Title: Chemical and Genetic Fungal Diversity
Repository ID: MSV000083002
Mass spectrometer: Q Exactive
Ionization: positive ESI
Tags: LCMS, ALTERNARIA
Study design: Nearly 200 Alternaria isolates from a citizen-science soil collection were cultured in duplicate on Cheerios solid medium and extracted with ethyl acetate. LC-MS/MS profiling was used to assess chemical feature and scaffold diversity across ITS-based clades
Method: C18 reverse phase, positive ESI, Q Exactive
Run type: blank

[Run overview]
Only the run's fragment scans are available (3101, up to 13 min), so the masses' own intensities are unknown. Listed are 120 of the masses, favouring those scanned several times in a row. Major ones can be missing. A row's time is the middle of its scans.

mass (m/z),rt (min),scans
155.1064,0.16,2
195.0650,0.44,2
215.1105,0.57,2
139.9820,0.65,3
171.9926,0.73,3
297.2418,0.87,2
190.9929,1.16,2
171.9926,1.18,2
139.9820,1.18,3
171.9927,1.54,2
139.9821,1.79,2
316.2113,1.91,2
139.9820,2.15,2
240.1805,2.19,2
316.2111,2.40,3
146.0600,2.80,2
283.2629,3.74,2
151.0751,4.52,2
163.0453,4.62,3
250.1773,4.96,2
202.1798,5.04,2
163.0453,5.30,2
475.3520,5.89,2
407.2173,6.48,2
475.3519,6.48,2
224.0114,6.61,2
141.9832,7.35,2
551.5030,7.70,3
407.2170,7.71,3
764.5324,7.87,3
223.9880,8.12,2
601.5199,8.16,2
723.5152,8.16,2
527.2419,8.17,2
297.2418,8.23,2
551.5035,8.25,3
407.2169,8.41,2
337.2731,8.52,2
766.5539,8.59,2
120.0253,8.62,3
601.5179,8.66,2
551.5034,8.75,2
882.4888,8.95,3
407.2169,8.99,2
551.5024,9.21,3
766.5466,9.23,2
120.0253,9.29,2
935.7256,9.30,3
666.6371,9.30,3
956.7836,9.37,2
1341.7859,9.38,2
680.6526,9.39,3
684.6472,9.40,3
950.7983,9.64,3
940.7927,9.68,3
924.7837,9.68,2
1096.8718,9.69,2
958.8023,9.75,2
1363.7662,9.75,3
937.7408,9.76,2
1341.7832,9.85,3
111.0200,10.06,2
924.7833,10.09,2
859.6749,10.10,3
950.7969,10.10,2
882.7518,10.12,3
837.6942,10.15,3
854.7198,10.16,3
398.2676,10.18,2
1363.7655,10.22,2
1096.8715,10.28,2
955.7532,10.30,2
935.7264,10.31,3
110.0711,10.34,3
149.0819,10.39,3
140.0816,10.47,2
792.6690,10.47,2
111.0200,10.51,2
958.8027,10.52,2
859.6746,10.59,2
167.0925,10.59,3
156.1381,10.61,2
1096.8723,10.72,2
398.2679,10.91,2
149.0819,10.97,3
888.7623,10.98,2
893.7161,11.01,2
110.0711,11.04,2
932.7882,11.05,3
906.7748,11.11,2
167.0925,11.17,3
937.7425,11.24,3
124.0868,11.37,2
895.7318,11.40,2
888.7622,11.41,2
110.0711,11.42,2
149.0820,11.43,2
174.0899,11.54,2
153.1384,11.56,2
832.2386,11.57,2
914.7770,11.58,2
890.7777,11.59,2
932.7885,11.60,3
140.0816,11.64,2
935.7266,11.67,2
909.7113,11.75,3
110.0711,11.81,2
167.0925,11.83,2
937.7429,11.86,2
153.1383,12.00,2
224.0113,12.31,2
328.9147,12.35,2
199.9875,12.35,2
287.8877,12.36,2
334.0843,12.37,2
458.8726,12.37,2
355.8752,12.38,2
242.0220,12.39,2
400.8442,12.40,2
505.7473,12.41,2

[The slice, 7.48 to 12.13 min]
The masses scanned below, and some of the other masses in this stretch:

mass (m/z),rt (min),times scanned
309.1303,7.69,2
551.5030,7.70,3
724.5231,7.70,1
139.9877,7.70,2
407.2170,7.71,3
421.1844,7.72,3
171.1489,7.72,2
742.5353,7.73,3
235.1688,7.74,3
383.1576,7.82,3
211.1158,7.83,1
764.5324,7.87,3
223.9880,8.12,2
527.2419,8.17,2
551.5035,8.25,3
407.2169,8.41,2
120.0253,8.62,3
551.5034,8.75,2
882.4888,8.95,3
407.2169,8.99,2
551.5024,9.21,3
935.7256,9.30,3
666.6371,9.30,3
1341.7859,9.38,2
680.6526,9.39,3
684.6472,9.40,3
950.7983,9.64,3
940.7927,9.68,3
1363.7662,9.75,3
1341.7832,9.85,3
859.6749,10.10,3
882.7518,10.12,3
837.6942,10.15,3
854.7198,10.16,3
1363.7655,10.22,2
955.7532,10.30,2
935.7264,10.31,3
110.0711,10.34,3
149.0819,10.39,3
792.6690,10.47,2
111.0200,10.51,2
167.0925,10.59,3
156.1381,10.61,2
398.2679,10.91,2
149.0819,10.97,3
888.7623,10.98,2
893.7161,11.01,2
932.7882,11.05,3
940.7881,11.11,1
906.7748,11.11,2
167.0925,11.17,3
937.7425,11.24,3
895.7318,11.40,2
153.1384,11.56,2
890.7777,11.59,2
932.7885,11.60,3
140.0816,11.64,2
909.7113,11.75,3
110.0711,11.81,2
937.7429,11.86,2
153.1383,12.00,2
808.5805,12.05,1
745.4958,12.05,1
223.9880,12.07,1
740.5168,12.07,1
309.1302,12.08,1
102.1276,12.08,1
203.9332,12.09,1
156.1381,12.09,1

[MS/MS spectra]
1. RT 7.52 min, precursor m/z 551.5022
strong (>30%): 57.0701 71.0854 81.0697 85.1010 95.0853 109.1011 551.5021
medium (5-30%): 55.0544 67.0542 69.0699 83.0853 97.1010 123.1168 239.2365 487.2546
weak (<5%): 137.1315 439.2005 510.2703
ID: Ion formula probably C35H67O4+.
Peaks:
- 551.5021 C35H67O4+ (precursor)
- 239.2365 C16H31O+
- 137.1315 C10H17+
- 123.1168 C9H15+
- 109.1011 C8H13+
- 97.1010 C7H13+
- 95.0853 C7H11+
- 85.1010 C6H13+
- 83.0853 C6H11+
- 81.0697 C6H9+
- 71.0854 C5H11+
- 69.0699 C5H9+
- 67.0542 C5H7+
- 57.0701 C4H9+
- 55.0544 C4H7+

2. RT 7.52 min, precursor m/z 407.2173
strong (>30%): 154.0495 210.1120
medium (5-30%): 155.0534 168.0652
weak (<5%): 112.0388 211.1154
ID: Low-mass fragments fit 168.0652 C8H10NO3+, 154.0495 C7H8NO3+. Tentative formulas, best first: C21H31N2O6+ 0.42.

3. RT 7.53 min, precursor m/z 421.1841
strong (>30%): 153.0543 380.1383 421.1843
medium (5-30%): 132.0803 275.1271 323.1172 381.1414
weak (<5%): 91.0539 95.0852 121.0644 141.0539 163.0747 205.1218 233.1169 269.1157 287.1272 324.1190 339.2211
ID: Ion C22H29O8+, likely [M+H]+ of C22H28O8; structure open. Some main peaks are unassigned, so the spectrum may be mixed.

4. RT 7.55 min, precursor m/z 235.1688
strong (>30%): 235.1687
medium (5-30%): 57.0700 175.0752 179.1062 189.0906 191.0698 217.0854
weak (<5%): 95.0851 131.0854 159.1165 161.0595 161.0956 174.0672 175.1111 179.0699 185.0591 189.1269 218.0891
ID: Ion C15H23O2+, likely [M+H]+ of C15H22O2; structure open.

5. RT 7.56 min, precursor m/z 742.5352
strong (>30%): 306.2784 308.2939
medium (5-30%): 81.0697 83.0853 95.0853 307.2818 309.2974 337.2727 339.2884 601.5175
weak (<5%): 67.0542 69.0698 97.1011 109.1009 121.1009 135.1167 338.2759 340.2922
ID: [M+H]+ of C41H76NO8P; a weak lead is LNAPE 18:1/N-18:2, CCCCCC=CCC=CCCCCCCCC(=O)NCCOP(=O)(O)OCC(O)COC(=O)CCCCCCCC=CCCCCCCCC or something close to it. (p = 0.56). Class: Glycerophospholipids.
Peaks:
- 601.5175 C39H69O4+ (loss of C2H8NO4P)
- 339.2884 C21H39O3+
- 337.2727 C21H37O3+
- 308.2939 C20H38NO+
- 306.2784 C20H36NO+
- 95.0853 C7H11+
- 83.0853 C6H11+
- 81.0697 C6H9+
- 69.0698 C5H9+
- 67.0542 C5H7+

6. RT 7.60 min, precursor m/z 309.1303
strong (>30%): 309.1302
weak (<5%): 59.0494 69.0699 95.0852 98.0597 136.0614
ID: Ion formula probably C14H22NaO6+. This scan alone may not settle the call. (p = 0.71).
Peaks:
- 309.1302 C14H22NaO6+ (precursor)
- 95.0852 C7H11+
- 69.0699 C5H9+
- 59.0494 C3H7O+

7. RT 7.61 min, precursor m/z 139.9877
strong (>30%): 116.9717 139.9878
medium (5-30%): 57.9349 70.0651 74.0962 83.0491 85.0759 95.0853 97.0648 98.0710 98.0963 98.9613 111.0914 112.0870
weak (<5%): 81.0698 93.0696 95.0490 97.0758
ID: Unknown.

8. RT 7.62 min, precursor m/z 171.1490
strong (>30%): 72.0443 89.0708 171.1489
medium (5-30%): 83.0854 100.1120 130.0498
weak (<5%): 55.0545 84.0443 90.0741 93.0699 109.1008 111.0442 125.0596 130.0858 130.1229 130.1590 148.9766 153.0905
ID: Tentatively 3-Cyclohexyl-1,1-dimethylurea, CN(C)C(=O)NC1CCCCC1 (C9H18N2O, [M+H]+). (p = 0.64).
Peaks:
- 171.1489 C9H19N2O+ (precursor)
- 100.1120 C6H14N+ (loss of C3H5NO)
- 89.0708 C3H9N2O+ (loss of C6H10)
- 84.0443 C4H6NO+ (loss of C5H13N)
- 83.0854 C6H11+ (loss of C3H8N2O)
- 72.0443 C3H6NO+ (loss of C6H13N)
- 55.0545 C4H7+ (loss of C5H12N2O)
Ranked candidates for C9H18N2O [M+H]+:
- 3-Cyclohexyl-1,1-dimethylurea, CN(C)C(=O)NC1CCCCC1, p=0.64
- other, p=0.36

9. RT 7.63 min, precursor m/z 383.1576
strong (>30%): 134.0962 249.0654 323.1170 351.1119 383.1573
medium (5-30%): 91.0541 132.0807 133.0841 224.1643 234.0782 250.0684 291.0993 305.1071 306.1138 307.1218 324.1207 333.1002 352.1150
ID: Low-mass fragments fit 134.0962 C9H12N+, 132.0807 C9H10N+, 91.0541 C7H7+.

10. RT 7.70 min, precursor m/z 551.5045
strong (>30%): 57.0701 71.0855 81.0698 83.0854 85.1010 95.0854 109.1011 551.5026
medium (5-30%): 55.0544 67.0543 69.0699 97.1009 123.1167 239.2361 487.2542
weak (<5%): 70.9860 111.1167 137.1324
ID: Ion formula probably C35H67O4+.
Peaks:
- 551.5026 C35H67O4+ (precursor)
- 239.2361 C16H31O+
- 137.1324 C10H17+
- 123.1167 C9H15+
- 109.1011 C8H13+
- 97.1009 C7H13+
- 95.0854 C7H11+
- 85.1010 C6H13+
- 83.0854 C6H11+
- 81.0698 C6H9+
- 71.0855 C5H11+
- 69.0699 C5H9+
- 67.0543 C5H7+
- 57.0701 C4H9+
- 55.0544 C4H7+

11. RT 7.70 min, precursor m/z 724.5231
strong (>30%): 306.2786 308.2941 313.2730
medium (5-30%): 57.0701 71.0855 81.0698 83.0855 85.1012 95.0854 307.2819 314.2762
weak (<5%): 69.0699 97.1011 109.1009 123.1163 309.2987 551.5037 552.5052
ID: Low-mass fragments fit 95.0854 C7H11+, 85.1012 C6H13+, 83.0855 C6H11+, 81.0698 C6H9+, 71.0855 C5H11+, 57.0701 C4H9+.

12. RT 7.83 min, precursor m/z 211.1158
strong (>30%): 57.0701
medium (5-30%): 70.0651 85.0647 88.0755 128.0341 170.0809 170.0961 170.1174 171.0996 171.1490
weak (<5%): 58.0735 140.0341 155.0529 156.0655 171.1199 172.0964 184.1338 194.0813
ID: Low-mass fragments fit 88.0755 C4H10NO+, 85.0647 C5H9O+, 70.0651 C4H8N+, 57.0701 C4H9+. Commonly read as 70.0651 (proline immonium), though other structures fit.

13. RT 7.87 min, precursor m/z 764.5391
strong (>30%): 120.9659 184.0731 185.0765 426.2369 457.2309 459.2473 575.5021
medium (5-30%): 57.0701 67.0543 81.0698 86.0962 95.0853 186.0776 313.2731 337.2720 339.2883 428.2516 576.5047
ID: Formula only (level 4): ion C40H79NO10P+; adduct uncertain.
Peaks:
- 575.5021 C37H67O4+
- 339.2883 C21H39O3+
- 337.2720 C21H37O3+
- 313.2731 C19H37O3+
- 184.0731 C5H15NO4P+
- 95.0853 C7H11+
- 86.0962 C5H12N+
- 81.0698 C6H9+
- 67.0543 C5H7+
- 57.0701 C4H9+

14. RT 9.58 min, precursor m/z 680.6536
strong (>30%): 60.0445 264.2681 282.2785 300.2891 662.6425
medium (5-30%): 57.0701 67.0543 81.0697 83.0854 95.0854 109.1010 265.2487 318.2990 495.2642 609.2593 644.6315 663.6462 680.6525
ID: Ion C43H86NO4+, likely [M+H]+ of C43H85NO4; structure open. (p = 0.94).
Peaks:
- 680.6525 C43H86NO4+ (precursor)
- 662.6425 C43H84NO3+ (loss of H2O)
- 644.6315 C43H82NO2+ (loss of 2 H2O)
- 318.2990 C18H40NO3+
- 300.2891 C18H38NO2+
- 282.2785 C18H36NO+
- 264.2681 C18H34N+
- 109.1010 C8H13+
- 95.0854 C7H11+
- 83.0854 C6H11+
- 81.0697 C6H9+
- 67.0543 C5H7+
- 60.0445 C2H6NO+
- 57.0701 C4H9+

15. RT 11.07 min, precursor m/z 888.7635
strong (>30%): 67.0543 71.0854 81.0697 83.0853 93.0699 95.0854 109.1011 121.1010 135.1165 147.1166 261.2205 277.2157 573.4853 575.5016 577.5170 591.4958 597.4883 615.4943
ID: Ion formula probably C55H102NO7+.
Peaks:
- 591.4958 C37H67O5+
- 577.5170 C37H69O4+
- 575.5016 C37H67O4+
- 573.4853 C37H65O4+
- 277.2157 C18H29O2+
- 261.2205 C18H29O+
- 147.1166 C11H15+
- 135.1165 C10H15+
- 121.1010 C9H13+
- 109.1011 C8H13+
- 95.0854 C7H11+
- 93.0699 C7H9+
- 83.0853 C6H11+
- 81.0697 C6H9+
- 71.0854 C5H11+
- 67.0543 C5H7+

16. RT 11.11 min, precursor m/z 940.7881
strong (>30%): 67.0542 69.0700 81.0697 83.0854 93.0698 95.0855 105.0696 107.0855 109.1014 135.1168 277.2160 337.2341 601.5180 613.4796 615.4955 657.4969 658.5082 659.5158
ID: Low-mass fragments fit 135.1168 C10H15+, 109.1014 C8H13+, 107.0855 C8H11+, 105.0696 C8H9+, 95.0855 C7H11+, 93.0698 C7H9+, 83.0854 C6H11+, 81.0697 C6H9+, 69.0700 C5H9+, 67.0542 C5H7+.

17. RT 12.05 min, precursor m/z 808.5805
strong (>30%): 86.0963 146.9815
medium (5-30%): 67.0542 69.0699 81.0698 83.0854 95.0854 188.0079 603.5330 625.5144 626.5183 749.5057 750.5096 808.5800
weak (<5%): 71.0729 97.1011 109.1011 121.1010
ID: Ion C44H84NNaO8P+, likely [M+Na]+ of C44H84NO8P; structure open. (p = 0.82).
Peaks:
- 808.5800 C44H84NNaO8P+ (precursor)
- 749.5057 C41H75NaO8P+ (loss of C3H9N)
- 188.0079 C4H8NNaO4P+
- 146.9815 C2H5NaO4P+
- 121.1010 C9H13+
- 109.1011 C8H13+
- 97.1011 C7H13+
- 95.0854 C7H11+
- 86.0963 C5H12N+
- 83.0854 C6H11+
- 81.0698 C6H9+
- 69.0699 C5H9+
- 67.0542 C5H7+

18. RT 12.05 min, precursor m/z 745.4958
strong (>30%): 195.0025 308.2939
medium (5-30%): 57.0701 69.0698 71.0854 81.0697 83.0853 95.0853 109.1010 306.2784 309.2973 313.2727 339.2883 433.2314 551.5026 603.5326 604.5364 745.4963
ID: Ion C38H75NaO10P+, likely [M+Na]+ of C38H75O10P; structure open. (p = 0.75). Class: Glycerophospholipids.
Peaks:
- 745.4963 C38H75NaO10P+ (precursor)
- 603.5326 C37H72NaO4+ (loss of CH3O6P)
- 551.5026 C35H67O4+ (loss of C3H8NaO6P)
- 433.2314 C19H39NaO7P+
- 339.2883 C21H39O3+
- 313.2727 C19H37O3+
- 195.0025 C3H9NaO6P+
- 109.1010 C8H13+
- 95.0853 C7H11+
- 83.0853 C6H11+
- 81.0697 C6H9+
- 71.0854 C5H11+
- 69.0698 C5H9+
- 57.0701 C4H9+

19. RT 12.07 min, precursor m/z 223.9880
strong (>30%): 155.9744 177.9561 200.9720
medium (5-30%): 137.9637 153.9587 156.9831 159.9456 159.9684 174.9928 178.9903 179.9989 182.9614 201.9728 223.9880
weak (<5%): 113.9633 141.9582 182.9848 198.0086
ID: Reads as inorganic or metal-containing ion. (p = 0.80)

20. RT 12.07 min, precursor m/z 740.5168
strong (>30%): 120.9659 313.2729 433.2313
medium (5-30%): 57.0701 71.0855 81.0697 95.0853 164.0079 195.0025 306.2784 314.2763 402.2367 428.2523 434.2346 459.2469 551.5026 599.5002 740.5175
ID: Ion C39H76NNaO8P+, likely [M+Na]+ of C39H76NO8P; structure open. (p = 0.74).
Peaks:
- 740.5175 C39H76NNaO8P+ (precursor)
- 599.5002 C37H68NaO4+ (loss of C2H8NO4P)
- 551.5026 C35H67O4+ (loss of C4H9NNaO4P)
- 459.2469 C21H41NaO7P+
- 433.2313 C19H39NaO7P+
- 428.2523 C20H40NNaO5P+
- 402.2367 C18H38NNaO5P+
- 313.2729 C19H37O3+
- 306.2784 C20H36NO+
- 195.0025 C3H9NaO6P+
- 164.0079 C2H8NNaO4P+
- 95.0853 C7H11+
- 81.0697 C6H9+
- 71.0855 C5H11+
- 57.0701 C4H9+

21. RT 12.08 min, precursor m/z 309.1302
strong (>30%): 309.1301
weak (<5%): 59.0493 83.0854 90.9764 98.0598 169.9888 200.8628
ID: Ion formula probably C14H22NaO6+. This scan alone may not settle the call.

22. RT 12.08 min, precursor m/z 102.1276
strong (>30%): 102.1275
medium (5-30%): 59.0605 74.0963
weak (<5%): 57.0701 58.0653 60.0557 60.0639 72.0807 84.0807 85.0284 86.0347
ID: Ion formula C6H16N+; adduct and structure open. (p = 1.00). Class: Organonitrogen compounds.
Peaks:
- 102.1275 C6H16N+ (precursor)
- 74.0963 C4H12N+ (loss of C2H4)
- 72.0807 C4H10N+ (loss of C2H6)
- 58.0653 C3H8N+ (loss of C3H8)
- 57.0701 C4H9+ (loss of C2H7N)

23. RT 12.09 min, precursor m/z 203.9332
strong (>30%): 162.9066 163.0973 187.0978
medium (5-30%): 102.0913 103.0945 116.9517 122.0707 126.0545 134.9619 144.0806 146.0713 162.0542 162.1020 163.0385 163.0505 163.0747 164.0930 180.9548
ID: Unknown.

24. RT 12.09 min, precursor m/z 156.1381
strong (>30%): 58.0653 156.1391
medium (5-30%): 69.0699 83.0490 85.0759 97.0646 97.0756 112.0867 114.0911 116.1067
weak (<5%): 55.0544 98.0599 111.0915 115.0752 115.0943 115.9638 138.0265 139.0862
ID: Tentatively Triacetonamine, CC1(C)CC(=O)CC(C)(C)N1 (C9H17NO, [M+H]+). (p = 0.61).
Peaks:
- 156.1391 C9H18NO+ (precursor)
- 116.1067 C6H14NO+ (loss of C3H4)
- 114.0911 C6H12NO+ (loss of C3H6)
- 97.0646 C6H9O+ (loss of C3H9N)
- 83.0490 C5H7O+ (loss of C4H11N)
- 69.0699 C5H9+ (loss of C4H9NO)
- 58.0653 C3H8N+ (loss of C6H10O)
Ranked candidates for C9H17NO [M+H]+:
- Triacetonamine, CC1(C)CC(=O)CC(C)(C)N1, p=0.61
- 3-amino-3,5,5-trimethylcyclohexan-1-one, CC1(C)CC(=O)CC(C)(N)C1, p=0.06
- 6-amino-2,6-dimethylhept-2-en-4-one, CC(C)=CC(=O)CC(C)(C)N, p=0.04
- other, p=0.29

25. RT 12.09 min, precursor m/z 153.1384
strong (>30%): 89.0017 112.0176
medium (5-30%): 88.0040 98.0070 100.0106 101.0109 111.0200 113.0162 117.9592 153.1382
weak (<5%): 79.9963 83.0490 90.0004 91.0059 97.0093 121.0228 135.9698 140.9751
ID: Ion formula C9H17N2+; adduct and structure open. Another ion of the same compound would help confirm this. Some main peaks are unassigned, so the spectrum may be mixed.

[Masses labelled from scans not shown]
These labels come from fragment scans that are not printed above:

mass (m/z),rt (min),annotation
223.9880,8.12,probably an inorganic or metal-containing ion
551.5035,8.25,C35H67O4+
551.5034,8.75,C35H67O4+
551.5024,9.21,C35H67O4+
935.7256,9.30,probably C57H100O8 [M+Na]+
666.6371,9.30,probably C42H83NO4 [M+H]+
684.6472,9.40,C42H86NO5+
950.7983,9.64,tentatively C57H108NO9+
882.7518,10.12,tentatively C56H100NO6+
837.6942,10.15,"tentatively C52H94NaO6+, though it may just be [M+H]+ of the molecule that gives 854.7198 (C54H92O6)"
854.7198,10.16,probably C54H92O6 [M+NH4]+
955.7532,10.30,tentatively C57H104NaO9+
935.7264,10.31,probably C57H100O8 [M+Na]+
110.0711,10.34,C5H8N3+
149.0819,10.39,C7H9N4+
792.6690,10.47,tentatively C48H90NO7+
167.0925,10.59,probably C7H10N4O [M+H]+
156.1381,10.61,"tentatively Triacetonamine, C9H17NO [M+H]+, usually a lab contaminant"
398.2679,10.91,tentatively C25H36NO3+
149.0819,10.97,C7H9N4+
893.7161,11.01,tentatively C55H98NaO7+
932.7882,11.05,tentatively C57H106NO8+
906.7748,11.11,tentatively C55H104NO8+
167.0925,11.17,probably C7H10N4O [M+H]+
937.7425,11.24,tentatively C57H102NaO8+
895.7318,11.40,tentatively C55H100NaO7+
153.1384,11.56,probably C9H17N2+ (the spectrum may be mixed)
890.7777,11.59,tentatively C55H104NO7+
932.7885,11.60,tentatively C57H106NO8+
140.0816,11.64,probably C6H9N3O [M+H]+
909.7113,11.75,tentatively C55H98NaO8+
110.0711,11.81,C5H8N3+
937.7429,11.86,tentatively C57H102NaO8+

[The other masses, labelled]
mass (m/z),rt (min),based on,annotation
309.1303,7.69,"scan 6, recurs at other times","tentatively C14H22NaO6+ (perhaps background, or a peak's tail)"
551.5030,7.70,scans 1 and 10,tentatively C35H67O4+
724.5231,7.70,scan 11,unassigned
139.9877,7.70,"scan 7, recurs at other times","unassigned (perhaps background, or a peak's tail)"
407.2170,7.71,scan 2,unassigned
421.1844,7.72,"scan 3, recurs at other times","probably C22H28O8 [M+H]+ (the spectrum may be mixed) (perhaps background, or a peak's tail)"
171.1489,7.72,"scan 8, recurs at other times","tentatively 3-Cyclohexyl-1,1-dimethylurea, C9H18N2O [M+H]+ (perhaps background, or a peak's tail)"
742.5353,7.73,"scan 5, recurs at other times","tentatively LNAPE 18:1/N-18:2 or an isomer, C41H76NO8P [M+H]+ (perhaps background, or a peak's tail)"
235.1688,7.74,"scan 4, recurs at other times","probably C15H22O2 [M+H]+ (perhaps background, or a peak's tail)"
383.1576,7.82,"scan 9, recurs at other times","unassigned (perhaps background, or a peak's tail)"
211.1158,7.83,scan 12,unassigned
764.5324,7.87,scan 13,C40H79NO10P+
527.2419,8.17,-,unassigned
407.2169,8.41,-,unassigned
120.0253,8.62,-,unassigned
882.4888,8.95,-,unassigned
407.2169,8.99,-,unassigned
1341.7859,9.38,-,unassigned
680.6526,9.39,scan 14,probably C43H85NO4 [M+H]+
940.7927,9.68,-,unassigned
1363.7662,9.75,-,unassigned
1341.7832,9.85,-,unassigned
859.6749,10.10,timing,probably [M+Na]+ of the molecule that gives 854.7198 (C54H92O6)
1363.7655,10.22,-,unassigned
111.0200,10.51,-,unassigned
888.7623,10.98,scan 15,tentatively C55H102NO7+
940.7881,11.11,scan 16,unassigned
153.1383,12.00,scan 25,probably C9H17N2+ (the spectrum may be mixed)
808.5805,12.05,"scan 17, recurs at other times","probably C44H84NO8P [M+Na]+ (perhaps background, or a peak's tail)"
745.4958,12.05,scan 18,probably C38H75O10P [M+Na]+
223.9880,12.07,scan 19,probably an inorganic or metal-containing ion
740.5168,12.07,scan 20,probably C39H76NO8P [M+Na]+
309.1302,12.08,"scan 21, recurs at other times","tentatively C14H22NaO6+ (perhaps background, or a peak's tail)"
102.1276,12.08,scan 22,C6H16N+
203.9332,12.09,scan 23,unassigned
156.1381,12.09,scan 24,"tentatively Triacetonamine, C9H17NO [M+H]+, usually a lab contaminant"

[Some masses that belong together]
- At 10.16 min, 2 masses probably come from one molecule, C54H92O6: 854.7198 [M+NH4]+ and 859.6749 [M+Na]+.